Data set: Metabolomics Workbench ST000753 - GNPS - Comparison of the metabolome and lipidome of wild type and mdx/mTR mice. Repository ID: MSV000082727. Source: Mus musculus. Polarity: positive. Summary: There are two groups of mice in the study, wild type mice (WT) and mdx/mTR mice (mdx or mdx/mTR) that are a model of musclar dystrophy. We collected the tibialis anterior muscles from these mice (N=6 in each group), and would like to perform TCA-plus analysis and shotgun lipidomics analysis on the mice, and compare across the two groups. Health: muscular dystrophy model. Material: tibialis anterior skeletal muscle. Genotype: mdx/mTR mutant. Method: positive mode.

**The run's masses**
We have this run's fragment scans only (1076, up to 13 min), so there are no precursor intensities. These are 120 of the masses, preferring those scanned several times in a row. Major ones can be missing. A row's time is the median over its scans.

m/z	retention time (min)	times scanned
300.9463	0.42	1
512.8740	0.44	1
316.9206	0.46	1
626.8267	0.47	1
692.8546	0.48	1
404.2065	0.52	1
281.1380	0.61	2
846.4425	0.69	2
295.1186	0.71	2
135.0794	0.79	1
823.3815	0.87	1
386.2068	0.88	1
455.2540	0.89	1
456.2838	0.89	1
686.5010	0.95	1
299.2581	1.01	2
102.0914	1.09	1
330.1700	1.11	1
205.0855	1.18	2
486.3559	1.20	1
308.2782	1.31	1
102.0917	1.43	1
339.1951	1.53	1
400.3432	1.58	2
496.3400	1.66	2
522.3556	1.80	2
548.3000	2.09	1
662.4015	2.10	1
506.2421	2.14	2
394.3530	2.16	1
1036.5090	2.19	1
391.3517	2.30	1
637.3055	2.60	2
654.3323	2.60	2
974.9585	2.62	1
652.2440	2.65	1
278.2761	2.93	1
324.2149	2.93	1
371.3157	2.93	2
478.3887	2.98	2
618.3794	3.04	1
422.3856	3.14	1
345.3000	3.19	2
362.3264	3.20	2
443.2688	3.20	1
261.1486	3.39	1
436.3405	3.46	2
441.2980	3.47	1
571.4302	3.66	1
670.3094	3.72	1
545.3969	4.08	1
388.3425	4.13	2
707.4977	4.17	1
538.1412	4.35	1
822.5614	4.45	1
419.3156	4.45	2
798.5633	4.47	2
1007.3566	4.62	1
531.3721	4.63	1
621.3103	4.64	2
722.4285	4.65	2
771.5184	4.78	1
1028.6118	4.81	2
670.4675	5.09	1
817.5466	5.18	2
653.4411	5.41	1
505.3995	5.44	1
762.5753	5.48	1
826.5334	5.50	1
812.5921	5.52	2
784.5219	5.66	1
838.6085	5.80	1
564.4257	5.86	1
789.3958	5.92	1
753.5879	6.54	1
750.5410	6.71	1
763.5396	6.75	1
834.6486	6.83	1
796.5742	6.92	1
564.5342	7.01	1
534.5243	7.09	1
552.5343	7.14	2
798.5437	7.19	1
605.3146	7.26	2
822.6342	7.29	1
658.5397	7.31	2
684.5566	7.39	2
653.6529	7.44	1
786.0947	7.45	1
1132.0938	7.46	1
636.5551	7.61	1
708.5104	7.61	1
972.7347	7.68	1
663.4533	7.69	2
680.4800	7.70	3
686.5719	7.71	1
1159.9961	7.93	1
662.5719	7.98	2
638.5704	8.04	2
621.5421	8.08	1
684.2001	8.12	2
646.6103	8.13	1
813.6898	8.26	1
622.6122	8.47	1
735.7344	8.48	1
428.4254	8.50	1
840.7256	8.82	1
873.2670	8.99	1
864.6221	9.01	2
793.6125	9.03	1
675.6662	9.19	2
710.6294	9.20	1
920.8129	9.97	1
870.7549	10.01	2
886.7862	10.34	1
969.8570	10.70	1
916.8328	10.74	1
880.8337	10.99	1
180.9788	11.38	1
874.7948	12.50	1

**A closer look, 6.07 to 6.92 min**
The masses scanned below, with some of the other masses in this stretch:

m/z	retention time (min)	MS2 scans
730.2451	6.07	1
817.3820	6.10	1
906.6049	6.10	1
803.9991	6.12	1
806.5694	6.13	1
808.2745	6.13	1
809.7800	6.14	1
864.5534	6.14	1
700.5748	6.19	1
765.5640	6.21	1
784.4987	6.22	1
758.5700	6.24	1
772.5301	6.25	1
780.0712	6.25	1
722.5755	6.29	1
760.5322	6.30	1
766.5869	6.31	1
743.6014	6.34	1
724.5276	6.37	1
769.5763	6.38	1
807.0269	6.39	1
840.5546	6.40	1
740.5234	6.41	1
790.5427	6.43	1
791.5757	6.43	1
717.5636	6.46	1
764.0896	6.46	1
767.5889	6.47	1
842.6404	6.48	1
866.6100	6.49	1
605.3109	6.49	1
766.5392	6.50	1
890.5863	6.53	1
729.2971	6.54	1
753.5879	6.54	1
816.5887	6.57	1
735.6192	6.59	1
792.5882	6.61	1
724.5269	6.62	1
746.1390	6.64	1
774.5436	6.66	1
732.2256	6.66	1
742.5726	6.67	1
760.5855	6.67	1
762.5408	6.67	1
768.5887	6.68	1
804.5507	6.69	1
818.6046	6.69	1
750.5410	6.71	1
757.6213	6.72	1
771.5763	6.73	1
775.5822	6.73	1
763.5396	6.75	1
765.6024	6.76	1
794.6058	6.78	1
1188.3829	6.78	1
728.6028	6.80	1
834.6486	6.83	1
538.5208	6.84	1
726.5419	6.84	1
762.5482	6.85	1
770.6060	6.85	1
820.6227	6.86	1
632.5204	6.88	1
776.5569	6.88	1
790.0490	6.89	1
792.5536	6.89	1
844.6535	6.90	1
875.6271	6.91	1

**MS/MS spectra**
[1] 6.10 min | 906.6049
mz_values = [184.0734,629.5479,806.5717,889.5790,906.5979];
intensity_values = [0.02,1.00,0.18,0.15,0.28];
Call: C47H89NO13P+; most likely C47H85O13P as [M+NH4]+. No structure assigned. Class: Glycerophospholipids.
Annotated peaks:
- 629.5479: C41H73O4+
- 889.5790: C47H86O13P+ (NH3 lost)
- 906.5979: precursor

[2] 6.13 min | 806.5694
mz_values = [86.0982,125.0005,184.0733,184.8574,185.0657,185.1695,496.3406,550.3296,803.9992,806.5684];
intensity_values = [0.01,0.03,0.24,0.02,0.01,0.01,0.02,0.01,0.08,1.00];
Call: phosphatidylcholine; PC 38:6; C46H80NO8P; [M+H]+. Only the total of carbons and double bonds is known.
Annotated peaks:
- 125.0005: C2H6O4P+
- 184.0733: C5H15NO4P+
- 550.3296: C30H49NO6P+
- 806.5684: precursor

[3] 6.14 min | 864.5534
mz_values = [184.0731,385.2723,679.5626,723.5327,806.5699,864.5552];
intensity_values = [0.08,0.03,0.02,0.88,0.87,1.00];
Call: Ion formula probably C51H79NO8P+. Class: Glycerophospholipids.
Annotated peaks:
- 184.0731: C5H15NO4P+
- 723.5327: C49H71O4+ (C2H8NO4P lost)
- 864.5552: precursor

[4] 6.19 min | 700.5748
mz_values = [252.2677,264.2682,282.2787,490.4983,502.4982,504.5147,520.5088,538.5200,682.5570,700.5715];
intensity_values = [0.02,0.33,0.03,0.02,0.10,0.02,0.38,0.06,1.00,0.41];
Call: [M+H]+ of HexCer 18:1;O2/16:0, C40H77NO8 (rule-based lipid annotation). Double-bond positions are not determined.
Annotated peaks:
- 264.2682: C18H34N+
- 502.4982: C34H64NO+ (C6H14O7 lost)
- 520.5088: C34H66NO2+ (C6H12O6 lost)
- 538.5200: C34H68NO3+ (C6H10O5 lost)
- 682.5570: C40H76NO7+ (H2O lost)
- 700.5715: precursor

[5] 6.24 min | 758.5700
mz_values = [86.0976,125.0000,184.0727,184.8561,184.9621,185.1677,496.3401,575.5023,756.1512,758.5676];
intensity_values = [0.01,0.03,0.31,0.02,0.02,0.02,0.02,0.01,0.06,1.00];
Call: Level 3: PC 34:2 | C42H80NO8P | [M+H]+. Only the total of carbons and double bonds is known.
Annotated peaks:
- 125.0000: C2H6O4P+
- 184.0727: C5H15NO4P+
- 496.3401: C24H51NO7P+
- 758.5676: precursor

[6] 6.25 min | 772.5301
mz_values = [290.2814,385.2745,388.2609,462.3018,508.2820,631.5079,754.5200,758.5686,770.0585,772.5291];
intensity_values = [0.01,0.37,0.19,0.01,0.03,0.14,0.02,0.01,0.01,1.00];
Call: Likely the lipid PE O-40:9 (C45H74NO7P, [M+H]+).
Annotated peaks:
- 385.2745: C25H37O3+
- 508.2820: C27H43NO6P+
- 631.5079: C43H67O3+ (C2H8NO4P lost)
- 754.5200: C45H73NO6P+ (H2O lost)
- 772.5291: precursor

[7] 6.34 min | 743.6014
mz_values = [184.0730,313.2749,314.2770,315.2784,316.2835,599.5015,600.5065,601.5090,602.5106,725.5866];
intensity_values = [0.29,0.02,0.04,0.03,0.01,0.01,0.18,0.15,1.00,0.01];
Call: C42H84N2O6P+; most likely C42H83N2O6P as [M+H]+. No structure assigned.
Annotated peaks:
- 184.0730: C5H15NO4P+

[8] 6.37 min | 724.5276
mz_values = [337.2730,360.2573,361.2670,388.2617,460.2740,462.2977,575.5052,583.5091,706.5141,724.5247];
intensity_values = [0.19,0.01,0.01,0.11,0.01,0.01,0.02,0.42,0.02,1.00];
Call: A weak lead: PE O-36:5, C41H74NO7P, [M+H]+.
Annotated peaks:
- 337.2730: C21H37O3+
- 583.5091: C39H67O3+ (C2H8NO4P lost)
- 706.5141: C41H73NO6P+ (H2O lost)
- 724.5247: precursor

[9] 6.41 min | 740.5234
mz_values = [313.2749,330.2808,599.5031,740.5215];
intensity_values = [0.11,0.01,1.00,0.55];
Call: The ion is C41H75NO8P+. Class: Glycerophospholipids.
Annotated peaks:
- 313.2749: C19H37O3+
- 599.5031: C39H67O4+ (C2H8NO4P lost)
- 740.5215: precursor

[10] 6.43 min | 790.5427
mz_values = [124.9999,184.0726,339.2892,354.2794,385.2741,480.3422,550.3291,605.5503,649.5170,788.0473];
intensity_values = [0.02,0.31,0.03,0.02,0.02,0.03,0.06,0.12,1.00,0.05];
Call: Ion formula probably C45H77NO8P+.

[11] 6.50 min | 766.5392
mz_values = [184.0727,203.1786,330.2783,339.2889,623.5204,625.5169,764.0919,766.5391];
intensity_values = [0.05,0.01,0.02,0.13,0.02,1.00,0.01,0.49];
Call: [M+H]+ of PE 38:5, C43H76NO8P (rule-based lipid annotation). Sum composition; the individual chains are not resolved.
Annotated peaks:
- 339.2889: C21H39O3+
- 766.5391: precursor

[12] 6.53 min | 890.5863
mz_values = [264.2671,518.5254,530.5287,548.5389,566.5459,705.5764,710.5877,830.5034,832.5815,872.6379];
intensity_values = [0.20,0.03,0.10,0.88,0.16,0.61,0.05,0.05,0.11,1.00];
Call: Fragments are those of a phosphatidylserine. Mass fits PS 44:7, C50H84NO10P, as [M+H]+.
Annotated peaks:
- 264.2671: C18H34N+
- 530.5287: C36H68NO+
- 548.5389: C36H70NO2+
- 832.5815: C48H83NO8P+ (C2H2O2 lost)

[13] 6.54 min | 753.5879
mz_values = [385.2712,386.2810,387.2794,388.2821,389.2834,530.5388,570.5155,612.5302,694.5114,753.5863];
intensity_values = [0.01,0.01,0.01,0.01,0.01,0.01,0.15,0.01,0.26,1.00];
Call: Lipid SM 36:1;O2 (C41H83N2O6P, [M+Na]+); chains and positions are not fixed.
Annotated peaks:
- 694.5114: C38H74NNaO6P+ (C3H9N lost)
- 753.5863: precursor

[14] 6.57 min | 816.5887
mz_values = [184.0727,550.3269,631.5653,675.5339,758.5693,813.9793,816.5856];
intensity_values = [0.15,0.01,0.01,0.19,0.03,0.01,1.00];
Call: ether phosphatidylcholine; PC O-40:8; C48H82NO7P; [M+H]+. Sum composition; the individual chains are not resolved.
Annotated peaks:
- 184.0727: C5H15NO4P+
- 631.5653: C41H75O4+ (C7H8NO3P lost)
- 816.5856: precursor

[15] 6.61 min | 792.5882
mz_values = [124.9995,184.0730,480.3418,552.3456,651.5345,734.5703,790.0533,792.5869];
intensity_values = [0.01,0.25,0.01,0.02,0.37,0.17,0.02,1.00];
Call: Lipid: PC O-38:6 (C46H82NO7P, [M+H]+). Sum composition; the individual chains are not resolved.
Annotated peaks:
- 184.0730: C5H15NO4P+
- 552.3456: C30H51NO6P+
- 792.5869: precursor

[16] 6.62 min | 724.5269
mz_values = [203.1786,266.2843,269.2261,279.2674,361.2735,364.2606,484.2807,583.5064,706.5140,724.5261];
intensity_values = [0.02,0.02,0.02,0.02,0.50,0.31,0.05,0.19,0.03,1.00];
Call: A weak lead: PE O-36:5, C41H74NO7P, [M+H]+.
Annotated peaks:
- 203.1786: C15H23+
- 279.2674: C19H35O+
- 361.2735: C23H37O3+
- 364.2606: C18H39NO4P+
- 484.2807: C25H43NO6P+
- 583.5064: C39H67O3+ (C2H8NO4P lost)
- 706.5140: C41H73NO6P+ (H2O lost)
- 724.5261: precursor

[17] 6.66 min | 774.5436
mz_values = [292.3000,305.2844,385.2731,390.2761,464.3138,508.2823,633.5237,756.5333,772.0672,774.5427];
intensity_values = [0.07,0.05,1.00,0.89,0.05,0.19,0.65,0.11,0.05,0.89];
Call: C45H77NO7P+; most likely C45H76NO7P as [M+H]+. No structure assigned. Class: Glycerophospholipids.
Annotated peaks:
- 292.3000: C20H38N+
- 305.2844: C21H37O+
- 390.2761: C20H41NO4P+
- 508.2823: C27H43NO6P+
- 633.5237: C43H69O3+ (C2H8NO4P lost)
- 756.5333: C45H75NO6P+ (H2O lost)
- 774.5427: precursor

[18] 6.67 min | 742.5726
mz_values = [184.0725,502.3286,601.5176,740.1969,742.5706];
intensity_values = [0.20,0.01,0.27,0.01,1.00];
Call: Lipid PC O-34:3 (C42H80NO7P, [M+H]+); chains and positions are not fixed.
Annotated peaks:
- 184.0725: C5H15NO4P+
- 601.5176: C39H69O4+
- 742.5706: precursor

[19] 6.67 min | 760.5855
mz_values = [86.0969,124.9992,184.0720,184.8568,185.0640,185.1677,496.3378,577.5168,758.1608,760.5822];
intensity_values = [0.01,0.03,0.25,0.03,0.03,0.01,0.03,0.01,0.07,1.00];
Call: [M+H]+ of PC 34:1, C42H82NO8P (rule-based lipid annotation). Sum composition; the individual chains are not resolved.
Annotated peaks:
- 86.0969: C5H12N+
- 124.9992: C2H6O4P+
- 184.0720: C5H15NO4P+
- 496.3378: C24H51NO7P+
- 577.5168: C37H69O4+ (C5H14NO4P lost)
- 760.5822: precursor

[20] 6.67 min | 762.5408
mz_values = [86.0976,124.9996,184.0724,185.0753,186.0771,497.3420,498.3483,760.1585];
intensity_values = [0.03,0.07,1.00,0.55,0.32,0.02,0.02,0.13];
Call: Lipid: PC O-36:7 (C44H76NO7P, [M+H]+).
Annotated peaks:
- 124.9996: C2H6O4P+
- 184.0724: C5H15NO4P+

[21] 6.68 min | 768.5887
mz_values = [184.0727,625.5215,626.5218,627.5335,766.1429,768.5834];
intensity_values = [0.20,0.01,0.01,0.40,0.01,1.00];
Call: Lipid: PC O-36:4 (C44H82NO7P, [M+H]+).
Annotated peaks:
- 184.0727: C5H15NO4P+
- 627.5335: C41H71O4+
- 768.5834: precursor

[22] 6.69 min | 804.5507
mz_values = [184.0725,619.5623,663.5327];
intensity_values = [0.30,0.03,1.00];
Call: Appears at about the same time as scan 19, and together they fit one molecule, C42H82NO8P, as [M+H]+ there and [M+2Na-H]+ here. Going by this scan only: Ion formula probably C46H79NO8P+.

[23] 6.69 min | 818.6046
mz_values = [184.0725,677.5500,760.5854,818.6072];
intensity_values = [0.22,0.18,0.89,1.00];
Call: Ion formula probably C48H85NO7P+. A better scan would help confirm this.

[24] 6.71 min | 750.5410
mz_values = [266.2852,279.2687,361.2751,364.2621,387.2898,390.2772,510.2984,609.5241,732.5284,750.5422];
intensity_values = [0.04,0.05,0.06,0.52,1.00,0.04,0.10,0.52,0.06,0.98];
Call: C43H77NO7P+; most likely C43H76NO7P as [M+H]+. No structure assigned. Class: Glycerophospholipids.
Annotated peaks:
- 279.2687: C19H35O+
- 361.2751: C23H37O3+
- 387.2898: C25H39O3+
- 510.2984: C27H45NO6P+
- 609.5241: C41H69O3+ (C2H8NO4P lost)
- 732.5284: C43H75NO6P+ (H2O lost)
- 750.5422: precursor

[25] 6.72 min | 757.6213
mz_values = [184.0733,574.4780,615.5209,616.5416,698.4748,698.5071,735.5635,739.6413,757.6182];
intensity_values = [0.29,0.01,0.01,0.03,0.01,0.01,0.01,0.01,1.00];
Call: Level 3: SM 38:2;O2 | C43H85N2O6P | [M+H]+. Sum composition; the individual chains are not resolved.
Annotated peaks:
- 184.0733: C5H15NO4P+
- 616.5416: C36H75NO4P+ (C7H11NO2 lost)
- 757.6182: precursor

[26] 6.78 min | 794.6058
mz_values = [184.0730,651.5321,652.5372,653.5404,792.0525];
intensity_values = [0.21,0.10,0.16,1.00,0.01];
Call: Likely the lipid PC O-38:5 (C46H84NO7P, [M+H]+). A better scan would help confirm this.
Annotated peaks:
- 184.0730: C5H15NO4P+

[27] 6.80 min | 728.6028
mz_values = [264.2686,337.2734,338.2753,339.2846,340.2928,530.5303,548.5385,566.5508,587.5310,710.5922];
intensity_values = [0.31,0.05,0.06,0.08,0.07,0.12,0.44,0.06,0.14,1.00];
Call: The fragments point to hexosylceramide: HexCer 18:1;O2/18:0, C42H81NO8, [M+H]+.
Annotated peaks:
- 264.2686: C18H34N+
- 337.2734: C21H37O3+
- 530.5303: C36H68NO+ (C6H14O7 lost)
- 548.5385: C36H70NO2+ (C6H12O6 lost)
- 566.5508: C36H72NO3+ (C6H10O5 lost)
- 710.5922: C42H80NO7+ (H2O lost)

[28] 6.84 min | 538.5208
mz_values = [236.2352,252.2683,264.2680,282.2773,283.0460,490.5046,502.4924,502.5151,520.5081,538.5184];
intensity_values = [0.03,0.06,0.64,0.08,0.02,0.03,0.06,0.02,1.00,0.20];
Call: The fragments point to ceramide: Cer 18:1;O2/16:0, C34H67NO3, [M+H]+. Double-bond positions are not determined.
Annotated peaks:
- 252.2683: C17H34N+
- 264.2680: C18H34N+
- 282.2773: C18H36NO+
- 520.5081: C34H66NO2+ (H2O lost)
- 538.5184: precursor

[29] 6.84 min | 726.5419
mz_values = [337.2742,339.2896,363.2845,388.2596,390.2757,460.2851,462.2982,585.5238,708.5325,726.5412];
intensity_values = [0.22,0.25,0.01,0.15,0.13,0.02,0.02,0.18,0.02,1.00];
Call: C41H77NO7P+; most likely C41H76NO7P as [M+H]+. No structure assigned. Class: Glycerophospholipids.
Annotated peaks:
- 337.2742: C21H37O3+
- 339.2896: C21H39O3+
- 388.2596: C20H39NO4P+
- 390.2757: C20H41NO4P+
- 462.2982: C23H45NO6P+
- 585.5238: C39H69O3+ (C2H8NO4P lost)
- 708.5325: C41H75NO6P+ (H2O lost)
- 726.5412: precursor

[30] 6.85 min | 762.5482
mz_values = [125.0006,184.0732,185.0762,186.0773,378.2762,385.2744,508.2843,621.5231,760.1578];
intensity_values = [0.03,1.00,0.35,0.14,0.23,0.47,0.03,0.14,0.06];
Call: Ion formula probably C44H77NO7P+. Class: Glycerophospholipids.
Annotated peaks:
- 184.0732: C5H15NO4P+
- 378.2762: C19H41NO4P+
- 385.2744: C25H37O3+
- 621.5231: C42H69O3+ (C2H8NO4P lost)

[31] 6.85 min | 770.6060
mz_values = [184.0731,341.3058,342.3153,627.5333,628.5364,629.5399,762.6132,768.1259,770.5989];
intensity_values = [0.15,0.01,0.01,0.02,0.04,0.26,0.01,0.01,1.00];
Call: Lipid: PC O-36:3 (C44H84NO7P, [M+H]+).
Annotated peaks:
- 184.0731: C5H15NO4P+
- 627.5333: C41H71O4+
- 770.5989: precursor

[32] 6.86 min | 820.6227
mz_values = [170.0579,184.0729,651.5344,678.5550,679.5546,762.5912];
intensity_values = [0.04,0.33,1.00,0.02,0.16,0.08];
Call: C48H87NO7P+; most likely C48H86NO7P as [M+H]+. No structure assigned.
Annotated peaks:
- 170.0579: C4H13NO4P+
- 184.0729: C5H15NO4P+

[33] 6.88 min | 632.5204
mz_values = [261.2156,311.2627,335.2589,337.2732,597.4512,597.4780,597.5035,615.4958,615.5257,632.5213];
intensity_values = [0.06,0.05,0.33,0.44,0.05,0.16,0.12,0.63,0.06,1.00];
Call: C39H70NO5+; most likely C39H66O5 as [M+NH4]+. No structure assigned. Class: Glycerolipids.
Annotated peaks:
- 335.2589: C21H35O3+
- 337.2732: C21H37O3+
- 615.4958: C39H67O5+ (NH3 lost)
- 632.5213: precursor

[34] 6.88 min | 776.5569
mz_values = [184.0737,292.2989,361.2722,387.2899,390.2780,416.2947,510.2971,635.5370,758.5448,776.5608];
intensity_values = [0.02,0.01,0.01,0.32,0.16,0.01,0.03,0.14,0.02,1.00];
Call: The ion is C45H79NO7P+. Class: Glycerophospholipids.
Annotated peaks:
- 184.0737: C5H15NO4P+
- 361.2722: C23H37O3+
- 387.2899: C25H39O3+
- 510.2971: C27H45NO6P+
- 758.5448: C45H77NO6P+ (H2O lost)
- 776.5608: precursor

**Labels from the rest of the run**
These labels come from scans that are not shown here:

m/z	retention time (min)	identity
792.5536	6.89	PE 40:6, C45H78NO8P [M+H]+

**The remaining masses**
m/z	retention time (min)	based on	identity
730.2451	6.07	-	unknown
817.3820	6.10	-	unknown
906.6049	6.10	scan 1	probably C47H85O13P [M+NH4]+
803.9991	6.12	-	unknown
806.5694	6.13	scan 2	PC 38:6, C46H80NO8P [M+H]+
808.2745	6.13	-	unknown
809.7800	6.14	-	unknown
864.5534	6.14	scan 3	tentatively C51H79NO8P+
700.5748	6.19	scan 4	HexCer 18:1;O2/16:0, C40H77NO8 [M+H]+
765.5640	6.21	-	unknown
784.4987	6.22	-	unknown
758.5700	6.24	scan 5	PC 34:2, C42H80NO8P [M+H]+
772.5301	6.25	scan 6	likely PE O-40:9, C45H74NO7P [M+H]+
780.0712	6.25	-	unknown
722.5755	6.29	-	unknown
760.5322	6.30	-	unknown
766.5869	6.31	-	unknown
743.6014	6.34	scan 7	probably C42H83N2O6P [M+H]+
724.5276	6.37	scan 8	tentatively PE O-36:5, C41H74NO7P [M+H]+
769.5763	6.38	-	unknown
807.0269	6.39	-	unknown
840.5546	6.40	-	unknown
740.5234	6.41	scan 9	C41H75NO8P+
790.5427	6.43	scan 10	tentatively C45H77NO8P+
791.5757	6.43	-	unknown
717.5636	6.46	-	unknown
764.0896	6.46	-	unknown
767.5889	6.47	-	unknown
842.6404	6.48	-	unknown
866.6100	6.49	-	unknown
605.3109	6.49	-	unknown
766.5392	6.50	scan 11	PE 38:5, C43H76NO8P [M+H]+
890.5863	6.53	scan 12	PS 44:7, C50H84NO10P [M+H]+
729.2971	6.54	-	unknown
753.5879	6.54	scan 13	SM 36:1;O2, C41H83N2O6P [M+Na]+
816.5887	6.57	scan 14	PC O-40:8, C48H82NO7P [M+H]+
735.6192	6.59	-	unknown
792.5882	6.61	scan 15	PC O-38:6, C46H82NO7P [M+H]+
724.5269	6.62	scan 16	tentatively PE O-36:5, C41H74NO7P [M+H]+
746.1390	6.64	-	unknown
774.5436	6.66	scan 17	probably C45H76NO7P [M+H]+
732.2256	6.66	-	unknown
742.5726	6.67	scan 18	PC O-34:3, C42H80NO7P [M+H]+
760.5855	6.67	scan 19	PC 34:1, C42H82NO8P [M+H]+
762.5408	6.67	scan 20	PC O-36:7, C44H76NO7P [M+H]+
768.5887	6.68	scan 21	PC O-36:4, C44H82NO7P [M+H]+
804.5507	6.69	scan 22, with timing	tentatively C46H79NO8P+, though it may just be [M+2Na-H]+ of the molecule that gives 760.5855 (PC 34:1)
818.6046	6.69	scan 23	tentatively C48H85NO7P+
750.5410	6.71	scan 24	probably C43H76NO7P [M+H]+
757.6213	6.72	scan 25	SM 38:2;O2, C43H85N2O6P [M+H]+
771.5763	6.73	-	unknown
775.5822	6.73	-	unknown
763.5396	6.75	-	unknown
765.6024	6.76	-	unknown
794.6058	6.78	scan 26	likely PC O-38:5, C46H84NO7P [M+H]+
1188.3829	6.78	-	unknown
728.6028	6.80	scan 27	HexCer 18:1;O2/18:0, C42H81NO8 [M+H]+
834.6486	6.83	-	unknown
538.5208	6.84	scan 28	Cer 18:1;O2/16:0, C34H67NO3 [M+H]+
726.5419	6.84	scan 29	probably C41H76NO7P [M+H]+
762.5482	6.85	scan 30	tentatively C44H77NO7P+
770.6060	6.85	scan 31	PC O-36:3, C44H84NO7P [M+H]+
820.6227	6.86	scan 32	probably C48H86NO7P [M+H]+
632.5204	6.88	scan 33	probably C39H66O5 [M+NH4]+
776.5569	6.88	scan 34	C45H79NO7P+
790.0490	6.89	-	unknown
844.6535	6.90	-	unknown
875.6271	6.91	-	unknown